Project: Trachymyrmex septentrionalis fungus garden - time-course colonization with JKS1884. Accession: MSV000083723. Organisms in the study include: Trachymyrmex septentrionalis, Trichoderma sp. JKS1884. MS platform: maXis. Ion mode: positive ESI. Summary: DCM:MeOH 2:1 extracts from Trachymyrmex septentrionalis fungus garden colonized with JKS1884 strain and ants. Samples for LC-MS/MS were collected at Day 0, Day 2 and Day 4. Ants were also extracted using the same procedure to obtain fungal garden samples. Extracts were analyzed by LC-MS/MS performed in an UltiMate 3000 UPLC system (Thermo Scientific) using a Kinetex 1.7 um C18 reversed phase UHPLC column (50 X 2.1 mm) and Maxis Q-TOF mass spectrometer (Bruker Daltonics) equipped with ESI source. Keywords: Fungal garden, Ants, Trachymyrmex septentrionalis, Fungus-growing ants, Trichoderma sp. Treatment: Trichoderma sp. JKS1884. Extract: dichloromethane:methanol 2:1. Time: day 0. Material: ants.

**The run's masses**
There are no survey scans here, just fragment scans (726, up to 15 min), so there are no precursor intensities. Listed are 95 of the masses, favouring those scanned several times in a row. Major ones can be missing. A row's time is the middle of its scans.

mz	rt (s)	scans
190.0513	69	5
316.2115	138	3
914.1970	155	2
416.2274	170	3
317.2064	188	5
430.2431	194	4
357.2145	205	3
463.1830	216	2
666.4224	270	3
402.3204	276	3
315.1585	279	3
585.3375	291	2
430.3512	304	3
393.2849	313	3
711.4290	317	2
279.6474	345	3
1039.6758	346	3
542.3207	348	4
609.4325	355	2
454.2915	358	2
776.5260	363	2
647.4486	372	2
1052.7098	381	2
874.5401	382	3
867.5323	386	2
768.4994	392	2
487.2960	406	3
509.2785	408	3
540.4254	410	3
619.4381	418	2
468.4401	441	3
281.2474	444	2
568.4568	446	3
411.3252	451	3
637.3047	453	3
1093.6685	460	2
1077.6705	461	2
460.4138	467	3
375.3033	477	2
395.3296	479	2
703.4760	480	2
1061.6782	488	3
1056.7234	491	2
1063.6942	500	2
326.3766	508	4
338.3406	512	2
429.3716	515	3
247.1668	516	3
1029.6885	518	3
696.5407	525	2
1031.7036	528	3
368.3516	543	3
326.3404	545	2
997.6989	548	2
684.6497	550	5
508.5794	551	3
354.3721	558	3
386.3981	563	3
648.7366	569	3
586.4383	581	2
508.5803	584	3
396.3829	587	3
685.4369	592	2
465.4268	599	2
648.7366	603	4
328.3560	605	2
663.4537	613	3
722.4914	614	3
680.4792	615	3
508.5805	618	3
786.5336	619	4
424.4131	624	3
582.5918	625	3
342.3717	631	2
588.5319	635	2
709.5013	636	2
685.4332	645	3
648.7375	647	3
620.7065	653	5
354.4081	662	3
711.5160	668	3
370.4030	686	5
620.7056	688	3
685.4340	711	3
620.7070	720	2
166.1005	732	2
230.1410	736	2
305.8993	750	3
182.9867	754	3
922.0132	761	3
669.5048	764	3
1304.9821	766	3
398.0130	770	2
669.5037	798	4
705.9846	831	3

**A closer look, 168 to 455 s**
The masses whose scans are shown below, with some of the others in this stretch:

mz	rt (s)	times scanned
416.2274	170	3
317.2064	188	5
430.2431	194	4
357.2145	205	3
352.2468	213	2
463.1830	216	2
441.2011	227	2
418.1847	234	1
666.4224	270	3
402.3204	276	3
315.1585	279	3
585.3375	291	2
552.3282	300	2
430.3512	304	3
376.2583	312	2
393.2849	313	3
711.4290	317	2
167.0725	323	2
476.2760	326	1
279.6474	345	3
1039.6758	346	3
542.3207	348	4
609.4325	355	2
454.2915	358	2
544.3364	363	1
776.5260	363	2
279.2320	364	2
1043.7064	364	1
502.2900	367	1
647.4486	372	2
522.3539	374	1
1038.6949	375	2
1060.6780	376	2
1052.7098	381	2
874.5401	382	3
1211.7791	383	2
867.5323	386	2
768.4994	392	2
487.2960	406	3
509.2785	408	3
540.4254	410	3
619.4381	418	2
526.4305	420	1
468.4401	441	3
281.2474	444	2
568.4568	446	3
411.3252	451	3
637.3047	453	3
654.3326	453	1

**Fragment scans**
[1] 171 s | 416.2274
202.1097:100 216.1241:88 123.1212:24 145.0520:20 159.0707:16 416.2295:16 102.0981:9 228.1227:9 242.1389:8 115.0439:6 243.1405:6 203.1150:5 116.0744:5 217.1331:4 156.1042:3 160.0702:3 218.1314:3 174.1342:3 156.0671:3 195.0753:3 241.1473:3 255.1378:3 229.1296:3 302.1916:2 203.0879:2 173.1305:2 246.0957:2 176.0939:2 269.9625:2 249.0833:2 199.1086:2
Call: Likely formula C20H33NO8 ([M+H]+, ion C20H34NO8+).
Possible structures for C20H33NO8 [M+H]+ (probability):
COC(=O)CCC(=O)OCCN1C(C)(C)CC(OC(=O)CCC(=O)O)CC1(C)C (in silico), p=0.17
not listed, p=0.83
Annotated peaks:
m/z 145.0520 C9H7NO+•
m/z 202.1097 C9H16NO4+
m/z 216.1241 C10H18NO4+
m/z 228.1227 C11H18NO4+
m/z 242.1389 C12H20NO4+
m/z 416.2295 precursor

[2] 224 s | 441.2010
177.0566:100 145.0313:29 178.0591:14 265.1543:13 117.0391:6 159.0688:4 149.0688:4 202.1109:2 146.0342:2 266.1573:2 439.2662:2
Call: [M+H]+ of C24H28N2O6. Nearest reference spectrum Diferuloyl putrescine, COc1cc(C=CC(=O)NCCCCNC(=O)C=Cc2ccc(O)c(OC)c2)ccc1O; the fit is partial, so an isomer is as likely. Class: Benzenoids > Phenols.
Annotated peaks:
m/z 177.0566 C10H9O3+
m/z 265.1543 C14H21N2O3+

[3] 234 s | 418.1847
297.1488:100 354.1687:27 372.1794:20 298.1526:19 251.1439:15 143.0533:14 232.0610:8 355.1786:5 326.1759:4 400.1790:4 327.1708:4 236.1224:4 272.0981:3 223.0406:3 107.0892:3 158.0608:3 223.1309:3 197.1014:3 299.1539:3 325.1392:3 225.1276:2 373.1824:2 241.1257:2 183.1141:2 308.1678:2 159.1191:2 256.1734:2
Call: Composition C22H28NO7+; not identified further.
Annotated peaks:
m/z 232.0610 C12H10NO4+
m/z 251.1439 C18H19O+
m/z 297.1488 C19H21O3+
m/z 326.1759 C20H24NO3+ (loss of C2H4O4)
m/z 354.1687 C18H26O7+•
m/z 400.1790 C22H26NO6+ (loss of H2O)

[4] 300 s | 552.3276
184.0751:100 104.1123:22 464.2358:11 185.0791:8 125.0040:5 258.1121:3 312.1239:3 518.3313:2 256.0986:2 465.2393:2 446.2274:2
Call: Likely formula C26H50NO9P ([M+H]+, ion C26H51NO9P+). Likely class: Glycerophospholipids.
Annotated peaks:
m/z 184.0751 C5H15NO4P+

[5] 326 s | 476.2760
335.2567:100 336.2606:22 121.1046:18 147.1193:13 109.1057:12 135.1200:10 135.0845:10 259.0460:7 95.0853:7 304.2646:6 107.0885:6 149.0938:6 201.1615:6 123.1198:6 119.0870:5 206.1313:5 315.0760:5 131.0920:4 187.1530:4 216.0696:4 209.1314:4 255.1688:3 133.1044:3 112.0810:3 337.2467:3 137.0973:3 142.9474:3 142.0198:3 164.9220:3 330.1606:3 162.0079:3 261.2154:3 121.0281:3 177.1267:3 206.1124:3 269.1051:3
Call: Fragments are those of a lysophosphatidylethanolamine. Mass fits LPE 18:3, C23H42NO7P, as [M+H]+.
Annotated peaks:
m/z 95.0853 C7H11+
m/z 119.0870 C9H11+
m/z 304.2646 C20H34NO+

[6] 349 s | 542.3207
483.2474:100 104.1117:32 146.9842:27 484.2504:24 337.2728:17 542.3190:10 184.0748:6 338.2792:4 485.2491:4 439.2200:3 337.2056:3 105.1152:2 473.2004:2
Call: Likely formula C26H50NO7P ([M+Na]+, ion C26H50NNaO7P+).
Annotated peaks:
m/z 146.9842 C4H4O4P+
m/z 337.2728 C19H38NaO3+
m/z 483.2474 C23H41NaO7P+ (loss of C3H9N)
m/z 542.3190 precursor

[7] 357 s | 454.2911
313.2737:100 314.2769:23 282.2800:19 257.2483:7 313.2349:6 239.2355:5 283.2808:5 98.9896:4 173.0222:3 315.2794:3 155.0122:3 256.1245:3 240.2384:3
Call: Fragments are those of a lysophosphatidylethanolamine. Mass fits LPE 16:0, C21H44NO7P, as [M+H]+. Branching and the place of the chain on the backbone are not determined.
Annotated peaks:
m/z 257.2483 C16H33O2+
m/z 282.2800 C18H36NO+
m/z 313.2737 C19H37O3+

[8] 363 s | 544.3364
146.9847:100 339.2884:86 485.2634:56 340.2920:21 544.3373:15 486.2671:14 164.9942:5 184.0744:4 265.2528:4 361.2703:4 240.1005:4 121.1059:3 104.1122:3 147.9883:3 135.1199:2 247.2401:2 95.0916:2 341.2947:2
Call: Likely formula C26H52NO7P ([M+Na]+, ion C26H52NNaO7P+). Likely class: Glycerophospholipids.
Annotated peaks:
m/z 146.9847 C4H4O4P+
m/z 164.9942 C2H7NaO5P+
m/z 339.2884 C19H40NaO3+
m/z 485.2634 C23H43NaO7P+ (loss of C3H9N)
m/z 544.3373 precursor

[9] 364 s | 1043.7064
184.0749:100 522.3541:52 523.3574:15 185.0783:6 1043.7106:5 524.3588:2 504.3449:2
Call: Comes out with scan 8, and the two masses fit one molecule, C26H52NO7P, as [M+Na]+ there and [2M+H]+ here. That would make the ion C52H105N2O14P2+.
Annotated peaks:
m/z 184.0749 C5H15NO4P+
m/z 1043.7106 precursor

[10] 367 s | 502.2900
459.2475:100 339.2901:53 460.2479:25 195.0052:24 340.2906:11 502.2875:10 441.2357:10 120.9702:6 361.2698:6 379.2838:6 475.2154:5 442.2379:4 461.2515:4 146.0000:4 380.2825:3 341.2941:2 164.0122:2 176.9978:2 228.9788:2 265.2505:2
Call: [M+Na]+ of LPE 18:1, C23H46NO7P; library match, given at the level the spectrum supports. The chain is known only by its carbons and double bonds. (lysophosphatidylethanolamine).
Annotated peaks:
m/z 120.9702 C2H2O4P+
m/z 146.0000 C4H5NO3P+
m/z 379.2838 C21H40NaO4+
m/z 380.2825 C22H38NO4+
m/z 459.2475 C21H41NaO7P+ (loss of C2H5N)
m/z 460.2479 C20H40NNaO7P+ (loss of C3H6)
m/z 502.2875 precursor

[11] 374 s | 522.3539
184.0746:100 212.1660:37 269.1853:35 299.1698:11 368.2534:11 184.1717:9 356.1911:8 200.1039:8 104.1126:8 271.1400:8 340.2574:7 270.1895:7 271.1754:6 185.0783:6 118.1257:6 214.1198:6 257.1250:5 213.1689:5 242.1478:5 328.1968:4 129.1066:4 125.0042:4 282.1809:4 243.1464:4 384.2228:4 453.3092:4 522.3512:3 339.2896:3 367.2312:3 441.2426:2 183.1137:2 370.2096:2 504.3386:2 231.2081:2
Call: Composition C26H53NO7P+; not identified further. Likely class: Glycerophospholipids.
Annotated peaks:
m/z 184.0746 C5H15NO4P+
m/z 184.1717 C11H22NO+
m/z 212.1660 C12H22NO2+

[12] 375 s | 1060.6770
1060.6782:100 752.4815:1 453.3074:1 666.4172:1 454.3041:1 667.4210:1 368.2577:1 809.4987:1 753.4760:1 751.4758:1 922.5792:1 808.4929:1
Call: Likely formula C50H91N11O12 ([M+Na]+, ion C50H91N11NaO12+). This ion alone may not settle the call.

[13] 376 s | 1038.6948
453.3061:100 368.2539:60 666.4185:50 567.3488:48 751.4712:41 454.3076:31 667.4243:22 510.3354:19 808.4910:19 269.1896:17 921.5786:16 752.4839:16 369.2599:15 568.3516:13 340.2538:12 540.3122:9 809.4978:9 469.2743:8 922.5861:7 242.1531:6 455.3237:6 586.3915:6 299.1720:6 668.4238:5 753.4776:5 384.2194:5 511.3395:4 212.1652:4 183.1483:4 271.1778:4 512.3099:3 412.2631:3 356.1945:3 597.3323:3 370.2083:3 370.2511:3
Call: Comes out with scan 12, and together they fit one molecule, C50H91N11O12, as [M+Na]+ there and [M+H]+ here. The ion is then C50H92N11O12+.
Possible structures for C50H91N11O12 [M+H]+ (probability):
CCCCCCCC(=O)NC(C)(C)C(=O)NCC(=O)NC(C(=O)NC(C)(C)C(=O)NCC(=O)NCC(=O)NC(C(=O)NC(C)(C)C(=O)NCC(=O)NC(C(=O)NC(CO)CC(C)C)C(C)CC)C(C)C)C(C)C, p=0.48
not listed, p=0.52
Annotated peaks:
m/z 212.1652 C12H22NO2+
m/z 809.4978 C41H69N4O12+
m/z 921.5786 C44H77N10O11+

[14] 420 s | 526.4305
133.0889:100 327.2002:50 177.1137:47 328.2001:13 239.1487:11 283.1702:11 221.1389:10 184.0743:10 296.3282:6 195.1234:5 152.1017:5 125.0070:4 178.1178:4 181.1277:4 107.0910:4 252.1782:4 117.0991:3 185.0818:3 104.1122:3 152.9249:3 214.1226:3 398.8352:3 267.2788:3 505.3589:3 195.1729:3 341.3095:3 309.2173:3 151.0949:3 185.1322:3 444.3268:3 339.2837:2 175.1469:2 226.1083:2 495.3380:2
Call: Composition C27H60NO8+; not identified further. Likely class: Organooxygen compounds.
Annotated peaks:
m/z 195.1234 C8H19O5+
m/z 239.1487 C10H23O6+
m/z 328.2001 C13H30NO8+

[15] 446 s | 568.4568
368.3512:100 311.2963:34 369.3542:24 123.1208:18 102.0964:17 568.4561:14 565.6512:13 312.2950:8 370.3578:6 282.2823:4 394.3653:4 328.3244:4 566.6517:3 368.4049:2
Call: Tentative composition C33H62NO6+. This scan alone may not settle the call.

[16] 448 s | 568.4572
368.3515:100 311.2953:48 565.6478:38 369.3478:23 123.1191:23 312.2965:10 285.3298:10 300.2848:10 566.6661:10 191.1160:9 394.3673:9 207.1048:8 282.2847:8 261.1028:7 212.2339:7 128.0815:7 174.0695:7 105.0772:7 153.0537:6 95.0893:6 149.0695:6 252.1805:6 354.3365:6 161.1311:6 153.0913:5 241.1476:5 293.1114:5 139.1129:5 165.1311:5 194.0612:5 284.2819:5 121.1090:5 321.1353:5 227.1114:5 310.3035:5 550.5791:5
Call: Tentative composition C33H62NO6+. This scan alone may not settle the call.

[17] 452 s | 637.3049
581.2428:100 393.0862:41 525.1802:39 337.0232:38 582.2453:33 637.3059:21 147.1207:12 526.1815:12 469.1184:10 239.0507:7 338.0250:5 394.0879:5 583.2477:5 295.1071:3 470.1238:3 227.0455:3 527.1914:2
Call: Tentative composition C33H51O8P2+.
Annotated peaks:
m/z 393.0862 C15H23O8P2+
m/z 469.1184 C21H27O8P2+
m/z 525.1802 C25H35O8P2+
m/z 581.2428 C29H43O8P2+ (loss of C4H8)
m/z 637.3059 precursor

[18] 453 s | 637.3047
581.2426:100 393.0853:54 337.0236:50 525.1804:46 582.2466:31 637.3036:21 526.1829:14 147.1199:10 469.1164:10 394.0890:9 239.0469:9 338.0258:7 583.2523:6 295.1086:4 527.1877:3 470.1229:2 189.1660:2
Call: Tentative composition C33H51O8P2+. This ion alone may not settle the call.

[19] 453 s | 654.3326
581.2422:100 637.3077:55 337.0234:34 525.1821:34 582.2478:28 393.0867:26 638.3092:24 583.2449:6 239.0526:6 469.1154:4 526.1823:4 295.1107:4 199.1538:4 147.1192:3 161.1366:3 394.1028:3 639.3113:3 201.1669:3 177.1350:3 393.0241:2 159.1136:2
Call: [M+NH4]+ of C33H50O8P2; best candidate, uncertain: CC(C)(C)c1ccc(OP2(=O)OCC3(CO2)COP(=O)(Oc2ccc(C(C)(C)C)cc2C(C)(C)C)OC3)c(C(C)(C)C)c1.
Possible structures for C33H50O8P2 [M+NH4]+ (probability):
CC(C)(C)c1ccc(OP2(=O)OCC3(CO2)COP(=O)(Oc2ccc(C(C)(C)C)cc2C(C)(C)C)OC3)c(C(C)(C)C)c1, p=0.63
not listed, p=0.37
Annotated peaks:
m/z 295.1107 C15H20O4P+
m/z 393.0867 C15H23O8P2+
m/z 525.1821 C25H35O8P2+
m/z 581.2422 C29H43O8P2+ (loss of C4H11N)
m/z 637.3077 C33H51O8P2+ (loss of NH3)

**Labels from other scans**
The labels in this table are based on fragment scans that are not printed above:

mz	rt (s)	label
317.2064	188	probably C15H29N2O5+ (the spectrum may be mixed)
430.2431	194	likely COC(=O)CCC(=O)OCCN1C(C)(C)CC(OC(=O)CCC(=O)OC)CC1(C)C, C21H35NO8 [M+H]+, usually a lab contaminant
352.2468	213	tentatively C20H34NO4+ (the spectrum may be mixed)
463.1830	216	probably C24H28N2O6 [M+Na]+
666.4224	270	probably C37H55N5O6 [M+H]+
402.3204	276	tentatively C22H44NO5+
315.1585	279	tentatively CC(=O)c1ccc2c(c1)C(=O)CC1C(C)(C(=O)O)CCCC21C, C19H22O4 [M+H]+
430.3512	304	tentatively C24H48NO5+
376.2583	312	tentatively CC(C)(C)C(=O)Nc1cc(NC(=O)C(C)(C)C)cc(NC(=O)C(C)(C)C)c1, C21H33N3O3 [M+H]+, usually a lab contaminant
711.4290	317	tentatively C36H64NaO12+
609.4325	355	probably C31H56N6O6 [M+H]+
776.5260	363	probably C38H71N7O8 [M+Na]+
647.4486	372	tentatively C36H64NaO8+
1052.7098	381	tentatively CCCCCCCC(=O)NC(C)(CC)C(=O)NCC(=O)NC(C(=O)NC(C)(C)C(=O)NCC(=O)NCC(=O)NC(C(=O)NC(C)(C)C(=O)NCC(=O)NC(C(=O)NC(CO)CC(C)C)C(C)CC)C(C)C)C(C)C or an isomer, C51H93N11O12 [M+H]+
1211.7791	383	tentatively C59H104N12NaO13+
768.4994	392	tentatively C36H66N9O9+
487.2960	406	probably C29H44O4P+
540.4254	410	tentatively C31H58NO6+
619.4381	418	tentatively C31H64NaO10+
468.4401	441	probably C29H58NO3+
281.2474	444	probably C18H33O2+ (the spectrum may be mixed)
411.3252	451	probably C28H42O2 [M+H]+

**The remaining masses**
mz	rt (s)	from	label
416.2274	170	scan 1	probably C20H33NO8 [M+H]+
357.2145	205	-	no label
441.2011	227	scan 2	tentatively Diferuloyl putrescine or an isomer, C24H28N2O6 [M+H]+
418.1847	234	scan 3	C22H28NO7+
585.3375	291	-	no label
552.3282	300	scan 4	probably C26H50NO9P [M+H]+
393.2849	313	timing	probably [M+NH4]+ of the molecule that gives 376.2583 (C21H33N3O3), usually a lab contaminant
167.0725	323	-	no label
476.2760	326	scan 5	LPE 18:3, C23H42NO7P [M+H]+
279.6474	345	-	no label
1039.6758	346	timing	probably [2M+H]+ of the molecule that gives 542.3207 (C26H50NO7P)
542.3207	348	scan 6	probably C26H50NO7P [M+Na]+
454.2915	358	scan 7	LPE 16:0, C21H44NO7P [M+H]+
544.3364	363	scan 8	probably C26H52NO7P [M+Na]+
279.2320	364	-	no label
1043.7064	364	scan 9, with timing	probably [2M+H]+ of the molecule that gives 544.3364 (C26H52NO7P)
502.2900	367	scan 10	putatively LPE 18:1, C23H46NO7P [M+Na]+
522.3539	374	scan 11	C26H53NO7P+
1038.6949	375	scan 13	probably C50H91N11O12 [M+H]+
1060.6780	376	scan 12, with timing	probably [M+Na]+ of the molecule that gives 1038.6949 (C50H91N11O12)
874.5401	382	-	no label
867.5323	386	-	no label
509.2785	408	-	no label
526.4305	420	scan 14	C27H60NO8+
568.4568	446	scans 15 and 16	tentatively C33H62NO6+
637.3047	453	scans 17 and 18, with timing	probably [M+H]+ of the molecule that gives 654.3326 (C33H50O8P2), usually a lab contaminant
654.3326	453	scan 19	tentatively CC(C)(C)c1ccc(OP2(=O)OCC3(CO2)COP(=O)(Oc2ccc(C(C)(C)C)cc2C(C)(C)C)OC3)c(C(C)(C)C)c1, C33H50O8P2 [M+NH4]+, usually a lab contaminant

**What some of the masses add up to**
- At 312 s, 2 masses probably come from one molecule, tentatively CC(C)(C)C(=O)Nc1cc(NC(=O)C(C)(C)C)cc(NC(=O)C(C)(C)C)c1 (C21H33N3O3), usually a lab contaminant: 376.2583 [M+H]+ and 393.2849 [M+NH4]+.
- At 348 s, 2 masses probably come from one molecule, C26H50NO7P: 542.3207 [M+Na]+ and 1039.6758 [2M+H]+.
- At 363 s, 2 masses probably come from one molecule, C26H52NO7P: 544.3364 [M+Na]+ and 1043.7064 [2M+H]+.
- At 375 s, 2 masses probably come from one molecule, C50H91N11O12: 1038.6949 [M+H]+ and 1060.6780 [M+Na]+.
- At 453 s, 2 masses probably come from one molecule, tentatively CC(C)(C)c1ccc(OP2(=O)OCC3(CO2)COP(=O)(Oc2ccc(C(C)(C)C)cc2C(C)(C)C)OC3)c(C(C)(C)C)c1 (C33H50O8P2), usually a lab contaminant: 654.3326 [M+NH4]+ and 637.3047 [M+H]+.